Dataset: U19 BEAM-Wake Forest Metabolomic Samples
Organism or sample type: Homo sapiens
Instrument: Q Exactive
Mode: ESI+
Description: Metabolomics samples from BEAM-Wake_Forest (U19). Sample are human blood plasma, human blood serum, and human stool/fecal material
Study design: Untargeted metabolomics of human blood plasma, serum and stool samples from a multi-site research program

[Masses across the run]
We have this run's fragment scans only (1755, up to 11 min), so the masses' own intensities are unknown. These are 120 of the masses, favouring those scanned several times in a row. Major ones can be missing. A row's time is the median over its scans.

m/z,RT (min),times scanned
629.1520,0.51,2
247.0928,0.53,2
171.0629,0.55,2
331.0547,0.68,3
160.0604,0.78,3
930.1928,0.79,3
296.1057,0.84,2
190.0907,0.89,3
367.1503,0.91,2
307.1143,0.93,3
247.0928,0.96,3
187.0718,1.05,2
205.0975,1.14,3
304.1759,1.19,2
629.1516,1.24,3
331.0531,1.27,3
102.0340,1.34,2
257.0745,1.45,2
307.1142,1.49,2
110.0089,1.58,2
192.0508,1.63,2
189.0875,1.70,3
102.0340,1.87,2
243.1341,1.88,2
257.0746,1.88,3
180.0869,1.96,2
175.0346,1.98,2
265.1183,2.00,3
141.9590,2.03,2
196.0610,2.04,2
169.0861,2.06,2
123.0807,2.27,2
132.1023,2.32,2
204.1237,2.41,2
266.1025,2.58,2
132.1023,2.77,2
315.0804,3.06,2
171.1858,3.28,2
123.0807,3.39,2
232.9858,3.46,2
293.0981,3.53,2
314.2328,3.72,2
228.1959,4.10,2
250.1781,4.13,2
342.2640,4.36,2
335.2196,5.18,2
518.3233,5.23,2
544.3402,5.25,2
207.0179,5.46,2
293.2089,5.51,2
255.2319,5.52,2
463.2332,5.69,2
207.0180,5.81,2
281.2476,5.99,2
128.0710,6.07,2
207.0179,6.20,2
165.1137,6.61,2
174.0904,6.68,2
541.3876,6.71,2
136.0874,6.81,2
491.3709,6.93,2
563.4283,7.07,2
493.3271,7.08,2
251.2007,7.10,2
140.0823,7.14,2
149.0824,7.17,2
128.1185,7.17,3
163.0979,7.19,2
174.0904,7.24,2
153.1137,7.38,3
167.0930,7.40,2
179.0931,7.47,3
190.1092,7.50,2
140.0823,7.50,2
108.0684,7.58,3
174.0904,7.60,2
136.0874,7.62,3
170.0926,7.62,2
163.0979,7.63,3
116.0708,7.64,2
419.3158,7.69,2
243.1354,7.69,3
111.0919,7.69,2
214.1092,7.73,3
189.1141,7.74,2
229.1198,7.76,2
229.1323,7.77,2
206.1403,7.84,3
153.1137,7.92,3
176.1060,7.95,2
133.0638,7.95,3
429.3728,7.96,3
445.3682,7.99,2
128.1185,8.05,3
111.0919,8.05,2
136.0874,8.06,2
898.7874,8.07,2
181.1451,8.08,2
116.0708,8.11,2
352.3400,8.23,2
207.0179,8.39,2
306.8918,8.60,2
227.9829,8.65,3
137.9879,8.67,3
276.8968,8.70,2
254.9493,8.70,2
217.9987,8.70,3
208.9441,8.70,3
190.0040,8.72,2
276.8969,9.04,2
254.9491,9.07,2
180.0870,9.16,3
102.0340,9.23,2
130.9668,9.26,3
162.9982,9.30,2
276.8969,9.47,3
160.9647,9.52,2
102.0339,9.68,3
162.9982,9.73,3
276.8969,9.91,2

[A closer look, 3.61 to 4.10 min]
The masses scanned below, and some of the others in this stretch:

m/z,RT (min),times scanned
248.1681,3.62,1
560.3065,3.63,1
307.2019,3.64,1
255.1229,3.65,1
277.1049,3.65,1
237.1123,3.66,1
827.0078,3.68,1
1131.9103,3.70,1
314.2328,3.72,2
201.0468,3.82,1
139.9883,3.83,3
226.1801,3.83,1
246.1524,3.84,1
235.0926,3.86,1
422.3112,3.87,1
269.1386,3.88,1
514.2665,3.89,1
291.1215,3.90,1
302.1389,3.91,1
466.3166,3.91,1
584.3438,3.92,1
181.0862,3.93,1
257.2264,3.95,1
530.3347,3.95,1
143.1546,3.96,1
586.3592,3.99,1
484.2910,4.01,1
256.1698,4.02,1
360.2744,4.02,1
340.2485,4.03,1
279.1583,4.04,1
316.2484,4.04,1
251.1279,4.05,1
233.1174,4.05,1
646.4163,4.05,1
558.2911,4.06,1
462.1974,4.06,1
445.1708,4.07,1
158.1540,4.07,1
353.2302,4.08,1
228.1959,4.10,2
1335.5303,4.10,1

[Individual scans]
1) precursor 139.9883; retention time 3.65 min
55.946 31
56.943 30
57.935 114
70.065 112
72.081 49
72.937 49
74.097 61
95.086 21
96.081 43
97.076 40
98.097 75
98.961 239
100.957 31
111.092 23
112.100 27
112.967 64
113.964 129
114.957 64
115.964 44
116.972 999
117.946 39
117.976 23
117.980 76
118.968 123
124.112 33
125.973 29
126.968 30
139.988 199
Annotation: Reads as inorganic or metal-containing ion. (p = 0.80)

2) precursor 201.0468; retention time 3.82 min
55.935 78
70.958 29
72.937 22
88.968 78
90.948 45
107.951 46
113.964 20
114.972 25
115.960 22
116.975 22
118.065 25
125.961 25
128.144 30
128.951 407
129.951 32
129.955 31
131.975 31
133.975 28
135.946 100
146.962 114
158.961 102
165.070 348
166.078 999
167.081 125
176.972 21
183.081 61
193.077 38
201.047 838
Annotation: Best ion formula, uncertain: C13H10Cl+. This spectrum alone may not be enough to confirm it. (p = 0.81).
Structure candidates for C13H11ClO [M+H-H2O]+, most likely first: 4-Chlorobenzhydrol, OC(c1ccccc1)c1ccc(Cl)cc1 (0.27); (2-chlorophenyl)(phenyl)methanol, OC(c1ccccc1)c1ccccc1Cl (0.11); (3-chlorophenyl)-phenylmethanol, OC(c1ccccc1)c1cccc(Cl)c1 (0.03); not listed (0.59)
Peaks: 165.070 C13H9+ (loss of HCl); 166.078 C13H10+•; 201.047 precursor

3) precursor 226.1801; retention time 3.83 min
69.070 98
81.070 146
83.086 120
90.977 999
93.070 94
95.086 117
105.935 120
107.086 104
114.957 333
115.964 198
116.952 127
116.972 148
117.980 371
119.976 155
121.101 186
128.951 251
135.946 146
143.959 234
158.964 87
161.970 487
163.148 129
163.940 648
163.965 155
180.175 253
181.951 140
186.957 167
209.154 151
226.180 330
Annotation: Best ion formula, uncertain: C13H24NO2+. A better scan would help confirm this. Some main peaks are unassigned, so the spectrum may be mixed.

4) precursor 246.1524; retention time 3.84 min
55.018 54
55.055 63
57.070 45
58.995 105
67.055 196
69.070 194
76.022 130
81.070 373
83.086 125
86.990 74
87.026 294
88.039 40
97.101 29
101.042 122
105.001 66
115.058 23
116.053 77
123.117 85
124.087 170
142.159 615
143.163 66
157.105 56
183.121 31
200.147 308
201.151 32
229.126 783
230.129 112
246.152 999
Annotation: [M+H]+ of C12H23NO2S, probably 2-octyl-1,3-thiazolidine-4-carboxylic acid, CCCCCCCCC1NC(C(=O)O)CS1. (p = 0.70).
Structure candidates for C12H23NO2S [M+H]+, most likely first: 2-octyl-1,3-thiazolidine-4-carboxylic acid, CCCCCCCCC1NC(C(=O)O)CS1 (0.70); not listed (0.30)
Peaks: 55.018 C3H3O+; 55.055 C4H7+; 57.070 C4H9+ (piece *CCCC); 58.995 C2H3S+; 67.055 C5H7+; 69.070 C5H9+; 76.022 C2H6NS+; 81.070 C6H9+; 83.086 C6H11+; 86.990 C3H3OS+; 87.026 C4H7S+; 88.039 C3H6NO2+; 101.042 C5H9S+; 105.001 C3H5O2S+; 116.053 C5H10NS+; 123.117 C9H15+; 142.159 C9H20N+; 157.105 C9H17S+ (loss of C3H7NO2); 200.147 C11H22NS+ (loss of CH2O2); 229.126 C12H21O2S+ (loss of NH3); 246.152 precursor

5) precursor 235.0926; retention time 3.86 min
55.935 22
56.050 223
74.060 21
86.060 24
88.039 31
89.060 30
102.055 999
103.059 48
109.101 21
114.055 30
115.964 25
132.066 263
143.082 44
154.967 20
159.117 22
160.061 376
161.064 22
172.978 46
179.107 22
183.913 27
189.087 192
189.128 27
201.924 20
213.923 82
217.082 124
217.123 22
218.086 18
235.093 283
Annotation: Tentatively Ethylenediaminetriacetic acid, O=C(O)CNCCN(CC(=O)O)CC(=O)O (C8H14N2O6, [M+H]+). (p = 0.70). Likely class: Carboxylic acids and derivatives.
Structure candidates for C8H14N2O6 [M+H]+, most likely first: Ethylenediaminetriacetic acid, O=C(O)CNCCN(CC(=O)O)CC(=O)O (0.70); not listed (0.30)
Peaks: 56.050 C3H6N+; 102.055 C4H8NO2+; 132.066 C5H10NO3+; 143.082 C6H11N2O2+ (loss of C2H4O4); 160.061 C6H10NO4+ (loss of C2H5NO2); 189.087 C7H13N2O4+ (loss of CH2O2); 217.082 C8H13N2O5+ (loss of H2O); 235.093 precursor

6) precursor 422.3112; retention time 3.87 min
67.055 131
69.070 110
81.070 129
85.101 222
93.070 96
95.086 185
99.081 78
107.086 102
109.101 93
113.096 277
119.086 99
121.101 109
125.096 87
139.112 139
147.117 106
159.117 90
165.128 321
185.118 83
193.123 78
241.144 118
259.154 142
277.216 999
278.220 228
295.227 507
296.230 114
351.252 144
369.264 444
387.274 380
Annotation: C21H44NO7+; most likely C21H40O7 as [M+NH4]+. No structure assigned. (p = 0.93). Likely class: Fatty Acyls.
Peaks: 67.055 C5H7+; 69.070 C5H9+; 81.070 C6H9+; 85.101 C6H13+; 93.070 C7H9+; 95.086 C7H11+; 99.081 C6H11O+; 107.086 C8H11+; 109.101 C8H13+; 113.096 C7H13O+; 119.086 C9H11+; 121.101 C9H13+; 125.096 C8H13O+; 139.112 C9H15O+; 147.117 C11H15+; 159.117 C12H15+; 165.128 C11H17O+; 185.118 C10H17O3+; 193.123 C12H17O2+; 277.216 C18H29O2+; 295.227 C18H31O3+; 369.264 C21H37O5+ (loss of 2 H2O + NH3); 387.274 C21H39O6+ (loss of H2O + NH3)

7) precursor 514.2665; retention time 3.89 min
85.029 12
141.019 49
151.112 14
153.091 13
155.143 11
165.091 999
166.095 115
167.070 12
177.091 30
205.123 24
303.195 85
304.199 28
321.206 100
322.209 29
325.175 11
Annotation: C25H40NO10+; most likely C25H36O10 as [M+NH4]+. No structure assigned. (p = 0.98). Likely class: Organooxygen compounds.
Structure candidates for C25H36O10 [M+NH4]+, most likely first: alpha-CMBHC glucuronide, Cc1c(C)c2c(c(C)c1OC1OC(C(=O)O)C(O)C(O)C1O)CCC(C)(CCCC(C)C(=O)O)O2 (0.16); not listed (0.84)
Peaks: 141.019 C6H5O4+; 165.091 C10H13O2+; 303.195 C19H27O3+; 321.206 C19H29O4+

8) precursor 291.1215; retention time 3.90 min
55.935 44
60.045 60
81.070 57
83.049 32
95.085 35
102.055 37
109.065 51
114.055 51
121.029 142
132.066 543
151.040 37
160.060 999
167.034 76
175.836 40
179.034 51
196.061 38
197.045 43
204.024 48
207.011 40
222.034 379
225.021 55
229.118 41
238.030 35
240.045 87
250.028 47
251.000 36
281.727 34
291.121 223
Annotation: Best ion formula, uncertain: C14H20NaO5+. Another ion of the same compound would help confirm this. Some main peaks are unassigned, so the spectrum may be mixed.

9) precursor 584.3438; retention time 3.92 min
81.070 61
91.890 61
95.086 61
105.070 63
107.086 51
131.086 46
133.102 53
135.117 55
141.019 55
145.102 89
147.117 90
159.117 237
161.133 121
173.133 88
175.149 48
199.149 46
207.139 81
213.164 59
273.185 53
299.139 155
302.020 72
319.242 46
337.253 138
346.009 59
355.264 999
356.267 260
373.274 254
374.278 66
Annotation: C30H50NO10+; most likely C30H46O10 as [M+NH4]+. No structure assigned. (p = 0.93).
Peaks: 81.070 C6H9+; 95.086 C7H11+; 105.070 C8H9+; 107.086 C8H11+; 131.086 C10H11+; 133.102 C10H13+; 135.117 C10H15+; 141.019 C6H5O4+; 145.102 C11H13+; 147.117 C11H15+; 159.117 C12H15+; 161.133 C12H17+; 173.133 C13H17+; 175.149 C13H19+; 199.149 C15H19+; 207.139 C13H19O2+; 213.164 C16H21+; 273.185 C18H25O2+; 319.242 C24H31+; 355.264 C24H35O2+; 373.274 C24H37O3+

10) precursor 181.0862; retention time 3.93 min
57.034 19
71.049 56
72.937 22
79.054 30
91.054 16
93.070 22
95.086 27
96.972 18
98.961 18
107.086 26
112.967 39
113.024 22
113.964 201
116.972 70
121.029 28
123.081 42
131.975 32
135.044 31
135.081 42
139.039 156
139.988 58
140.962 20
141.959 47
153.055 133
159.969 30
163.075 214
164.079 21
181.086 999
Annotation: C10H13O3+; most likely C10H12O3 as [M+H]+. No structure assigned. (p = 0.75).
Structure candidates for C10H12O3 [M+H]+, most likely first: 1-(2,4-Dihydroxyphenyl)-1-butanone, CCCC(=O)c1ccc(O)cc1O (0.35); 1-(3,4-dihydroxyphenyl)butan-1-one, CCCC(=O)c1ccc(O)c(O)c1 (0.03); not listed (0.62)
Peaks: 57.034 C3H5O+; 71.049 C4H7O+; 79.054 C6H7+; 91.054 C7H7+ (loss of C3H6O3); 93.070 C7H9+ (loss of C3H4O3); 95.086 C7H11+ (loss of C3H2O3); 107.086 C8H11+ (loss of C2H2O3); 113.024 C5H5O3+ (loss of C5H8); 121.029 C7H5O2+ (loss of C3H8O); 123.081 C8H11O+ (loss of C2H2O2); 135.044 C8H7O2+ (loss of C2H6O); 135.081 C9H11O+ (loss of CH2O2); 139.039 C7H7O3+ (loss of C3H6); 153.055 C8H9O3+ (loss of C2H4); 163.075 C10H11O2+ (loss of H2O); 181.086 precursor

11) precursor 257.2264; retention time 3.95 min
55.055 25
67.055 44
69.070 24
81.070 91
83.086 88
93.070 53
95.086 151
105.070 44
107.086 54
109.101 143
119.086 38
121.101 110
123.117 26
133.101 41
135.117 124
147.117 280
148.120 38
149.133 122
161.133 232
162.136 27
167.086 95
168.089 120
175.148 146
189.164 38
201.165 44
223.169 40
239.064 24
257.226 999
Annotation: Ion formula C19H29+; adduct and structure open. (p = 1.00).
Structure candidates, most likely first: Androstane-3,17-diol, CC12CCC3C(CCC4CC(O)CCC43C)C1CCC2O as [M+H-2H2O]+ (0.08); CC12CCCC1C1CC=C3CC(O)CCC3(C)C1CC2 as [M+H-H2O]+ (0.08); CC12CCCC=C1CCC1C2CCC2(C)C(O)CCC12 as [M+H-H2O]+ (0.08); not listed (0.76)
Peaks: 55.055 C4H7+; 67.055 C5H7+; 69.070 C5H9+; 81.070 C6H9+; 83.086 C6H11+; 93.070 C7H9+; 95.086 C7H11+; 105.070 C8H9+; 107.086 C8H11+; 109.101 C8H13+; 119.086 C9H11+; 121.101 C9H13+; 123.117 C9H15+; 133.101 C10H13+; 135.117 C10H15+; 147.117 C11H15+; 149.133 C11H17+; 161.133 C12H17+ (loss of C7H12); 175.148 C13H19+ (loss of C6H10); 189.164 C14H21+ (loss of C5H8); 201.165 C15H21+ (loss of C4H8); 257.226 precursor

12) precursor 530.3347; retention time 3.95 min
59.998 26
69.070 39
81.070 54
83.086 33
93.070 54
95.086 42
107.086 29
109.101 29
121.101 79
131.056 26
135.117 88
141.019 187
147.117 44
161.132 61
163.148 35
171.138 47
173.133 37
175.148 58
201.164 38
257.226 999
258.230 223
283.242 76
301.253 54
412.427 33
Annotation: C27H48NO9+; most likely C27H44O9 as [M+NH4]+. No structure assigned. (p = 0.93). Likely class: Steroids and steroid derivatives.
Structure candidates for C27H44O9 [M+NH4]+, most likely first: Pregnanetriol 3a-O-b-glucuronide, CC(O)C1(O)CCC2C3CCC4CC(OC5OC(C(=O)O)C(O)C(O)C5O)CCC4(C)C3CCC21C (0.36); CC(O)C1CCC2C3CC(OC4OC(C(=O)O)C(O)C(O)C4O)C4CC(O)CCC4(C)C3CCC12C (0.07); CC(O)C1CCC2C3CC(O)C4CC(OC5OC(C(=O)O)C(O)C(O)C5O)CCC4(C)C3CCC12C (0.06); CC12CCC(O)CC1CCC1C2CCC2(C)C(C(CO)OC3OC(C(=O)O)C(O)C(O)C3O)CCC12 (0.04); not listed (0.47)
Peaks: 81.070 C6H9+; 93.070 C7H9+; 95.086 C7H11+; 121.101 C9H13+; 135.117 C10H15+; 141.019 C6H5O4+; 147.117 C11H15+; 161.132 C12H17+; 171.138 C10H19O2+; 175.148 C13H19+; 257.226 C19H29+; 283.242 C21H31+; 301.253 C21H33O+

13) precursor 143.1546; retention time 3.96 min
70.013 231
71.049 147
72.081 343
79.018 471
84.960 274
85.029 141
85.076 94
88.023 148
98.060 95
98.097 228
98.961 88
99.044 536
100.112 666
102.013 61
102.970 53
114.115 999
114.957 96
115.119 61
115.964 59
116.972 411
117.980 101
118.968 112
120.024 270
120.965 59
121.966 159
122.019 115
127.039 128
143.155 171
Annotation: C8H19N2+; most likely C8H18N2 as [M+H]+. No structure assigned. Some main peaks are unassigned, so the spectrum may be mixed.

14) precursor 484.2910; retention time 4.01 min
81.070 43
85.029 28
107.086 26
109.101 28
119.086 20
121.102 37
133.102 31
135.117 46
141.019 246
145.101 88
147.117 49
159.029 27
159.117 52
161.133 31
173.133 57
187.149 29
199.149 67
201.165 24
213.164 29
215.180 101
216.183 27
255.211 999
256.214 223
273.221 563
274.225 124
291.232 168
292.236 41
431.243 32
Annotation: Likely Androsterone glucuronide, CC12CCC3C(CCC4CC(OC5OC(C(=O)O)C(O)C(O)C5O)CCC43C)C1CCC2=O or a close isomer (C25H38O8, [M+NH4]+). (p = 0.75). Likely class: Steroids and steroid derivatives.
Peaks: 81.070 C6H9+; 135.117 C10H15+; 141.019 C6H5O4+; 145.101 C11H13+; 147.117 C11H15+; 159.117 C12H15+; 173.133 C13H17+; 199.149 C15H19+; 215.180 C16H23+; 255.211 C19H27+; 273.221 C19H29O+; 291.232 C19H31O2+

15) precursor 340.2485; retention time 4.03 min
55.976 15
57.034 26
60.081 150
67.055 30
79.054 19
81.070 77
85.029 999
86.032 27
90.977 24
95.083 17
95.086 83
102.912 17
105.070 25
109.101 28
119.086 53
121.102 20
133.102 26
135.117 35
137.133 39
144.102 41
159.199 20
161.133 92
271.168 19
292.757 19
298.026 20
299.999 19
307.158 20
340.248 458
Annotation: Likely the lipid CAR 12:2 (C19H33NO4, [M+H]+). (p = 0.79).
Peaks: 60.081 C3H10N+; 81.070 C6H9+; 85.029 C4H5O2+; 95.086 C7H11+; 119.086 C9H11+; 144.102 C7H14NO2+; 161.133 C12H17+; 340.248 precursor

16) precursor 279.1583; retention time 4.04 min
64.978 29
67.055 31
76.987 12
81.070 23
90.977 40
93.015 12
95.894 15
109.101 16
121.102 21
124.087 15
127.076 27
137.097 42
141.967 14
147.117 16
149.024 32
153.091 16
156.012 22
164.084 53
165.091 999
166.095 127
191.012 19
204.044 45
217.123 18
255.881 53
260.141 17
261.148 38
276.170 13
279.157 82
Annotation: C16H23O4+; most likely C16H22O4 as [M+H]+. No structure assigned. (p = 0.95).
Structure candidates for C16H22O4 [M+H]+, most likely first: alpha-Cehc, Cc1c(C)c2c(c(C)c1O)CCC(C)(CCC(=O)O)O2 (0.50); Cc1c(C)c2c(c(C)c1O)CC(CCC(=O)O)C(C)O2 (0.08); alpha-tocopheronolactone, Cc1c(C)c(O)c(CCC2(C)CCC(=O)O2)c(C)c1O (0.06); Cc1c(C)c2c(c(C)c1O)CC(CC(=O)O)C(C)(C)O2 (0.04); not listed (0.32)
Peaks: 137.097 C9H13O+; 165.091 C10H13O2+; 279.157 precursor

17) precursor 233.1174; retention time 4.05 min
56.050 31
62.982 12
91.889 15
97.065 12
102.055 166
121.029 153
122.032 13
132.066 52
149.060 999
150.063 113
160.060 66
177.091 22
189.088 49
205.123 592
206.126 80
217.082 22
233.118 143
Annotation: Tentatively 5-(4-ethoxyphenyl)-3-methyl-5-oxopentanoic acid, CCOc1ccc(C(=O)CC(C)CC(=O)O)cc1 (C14H18O4, [M+H-H2O]+). (p = 0.53). Likely class: Organooxygen compounds.
Structure candidates for C14H18O4 [M+H-H2O]+, most likely first: 5-(4-ethoxyphenyl)-3-methyl-5-oxopentanoic acid, CCOc1ccc(C(=O)CC(C)CC(=O)O)cc1 (0.53); not listed (0.47)
Peaks: 121.029 C7H5O2+; 149.060 C9H9O2+ (loss of C5H8O); 205.123 C13H17O2+ (loss of CO); 233.118 precursor

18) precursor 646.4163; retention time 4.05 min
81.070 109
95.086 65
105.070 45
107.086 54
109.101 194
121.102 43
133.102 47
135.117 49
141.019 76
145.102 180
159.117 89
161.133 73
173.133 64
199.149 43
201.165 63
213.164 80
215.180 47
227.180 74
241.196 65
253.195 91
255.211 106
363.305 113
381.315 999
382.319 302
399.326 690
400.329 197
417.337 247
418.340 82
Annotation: C33H60NO11+; most likely C33H56O11 as [M+NH4]+. No structure assigned.

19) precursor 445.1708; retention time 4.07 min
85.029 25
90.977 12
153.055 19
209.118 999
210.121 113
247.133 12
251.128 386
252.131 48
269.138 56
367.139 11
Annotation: C20H29O11+; most likely C20H28O11 as [M+H]+. No structure assigned. (p = 0.90).
Structure candidates for C20H28O11 [M+H]+, most likely first: CCCCCc1oc(CCC(=O)OC2OC(C(=O)O)C(O)C(O)C2O)c(C(=O)O)c1C (in silico) (0.11); not listed (0.89)
Peaks: 209.118 C12H17O3+; 251.128 C14H19O4+; 269.138 C14H21O5+

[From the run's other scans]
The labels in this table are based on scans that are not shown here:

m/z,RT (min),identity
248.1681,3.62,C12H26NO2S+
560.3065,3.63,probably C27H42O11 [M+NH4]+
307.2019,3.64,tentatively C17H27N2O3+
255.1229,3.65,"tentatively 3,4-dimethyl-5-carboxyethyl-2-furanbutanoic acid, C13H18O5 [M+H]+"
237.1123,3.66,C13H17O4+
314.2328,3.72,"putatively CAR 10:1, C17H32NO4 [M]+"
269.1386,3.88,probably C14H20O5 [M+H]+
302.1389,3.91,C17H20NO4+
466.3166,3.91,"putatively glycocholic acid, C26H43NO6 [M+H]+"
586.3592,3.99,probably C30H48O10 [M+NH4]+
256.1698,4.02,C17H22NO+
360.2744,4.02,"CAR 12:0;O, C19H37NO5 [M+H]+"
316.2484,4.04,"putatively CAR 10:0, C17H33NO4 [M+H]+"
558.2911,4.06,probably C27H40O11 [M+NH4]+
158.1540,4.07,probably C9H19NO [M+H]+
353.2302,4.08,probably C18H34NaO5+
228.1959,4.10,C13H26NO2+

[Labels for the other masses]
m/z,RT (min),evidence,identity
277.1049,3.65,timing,probably [M+Na]+ of the molecule that gives 255.1229 (C13H18O5)
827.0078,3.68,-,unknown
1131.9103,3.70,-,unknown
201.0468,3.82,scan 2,tentatively C13H10Cl+
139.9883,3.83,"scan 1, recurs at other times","probably an inorganic or metal-containing ion (perhaps background, or a peak's tail)"
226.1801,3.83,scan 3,tentatively C13H24NO2+ (the spectrum may be mixed)
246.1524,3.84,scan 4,"likely 2-octyl-1,3-thiazolidine-4-carboxylic acid, C12H23NO2S [M+H]+"
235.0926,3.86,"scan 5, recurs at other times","tentatively Ethylenediaminetriacetic acid, C8H14N2O6 [M+H]+ (perhaps background, or a peak's tail)"
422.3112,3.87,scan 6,probably C21H40O7 [M+NH4]+
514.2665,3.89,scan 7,probably C25H36O10 [M+NH4]+
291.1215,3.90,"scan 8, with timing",probably [M+Na]+ of the molecule that gives 269.1386 (C14H20O5)
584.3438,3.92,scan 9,probably C30H46O10 [M+NH4]+
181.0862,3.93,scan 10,probably C10H12O3 [M+H]+
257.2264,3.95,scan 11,C19H29+
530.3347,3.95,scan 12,probably C27H44O9 [M+NH4]+
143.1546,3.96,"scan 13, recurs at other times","probably C8H18N2 [M+H]+ (the spectrum may be mixed) (perhaps background, or a peak's tail)"
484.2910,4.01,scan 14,"likely Androsterone glucuronide or an isomer, C25H38O8 [M+NH4]+"
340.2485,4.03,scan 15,"likely CAR 12:2, C19H33NO4 [M+H]+"
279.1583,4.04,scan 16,probably C16H22O4 [M+H]+
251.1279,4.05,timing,probably [M+H]+ of the molecule that gives 233.1174 (C14H18O4)
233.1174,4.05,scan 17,"tentatively 5-(4-ethoxyphenyl)-3-methyl-5-oxopentanoic acid, C14H18O4 [M+H-H2O]+"
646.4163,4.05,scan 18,probably C33H56O11 [M+NH4]+
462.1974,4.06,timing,probably [M+NH4]+ of the molecule that gives 445.1708 (C20H28O11)
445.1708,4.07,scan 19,probably C20H28O11 [M+H]+
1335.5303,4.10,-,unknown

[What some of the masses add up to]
- At 3.65 min, 2 masses probably come from one molecule, tentatively 3,4-dimethyl-5-carboxyethyl-2-furanbutanoic acid (C13H18O5): 255.1229 [M+H]+ and 277.1049 [M+Na]+.
- At 3.88 min, 2 masses probably come from one molecule, C14H20O5: 269.1386 [M+H]+ and 291.1215 [M+Na]+.
- At 4.05 min, 2 masses probably come from one molecule, tentatively 5-(4-ethoxyphenyl)-3-methyl-5-oxopentanoic acid (C14H18O4): 233.1174 [M+H-H2O]+ and 251.1279 [M+H]+.
- At 4.07 min, 2 masses probably come from one molecule, C20H28O11: 445.1708 [M+H]+ and 462.1974 [M+NH4]+.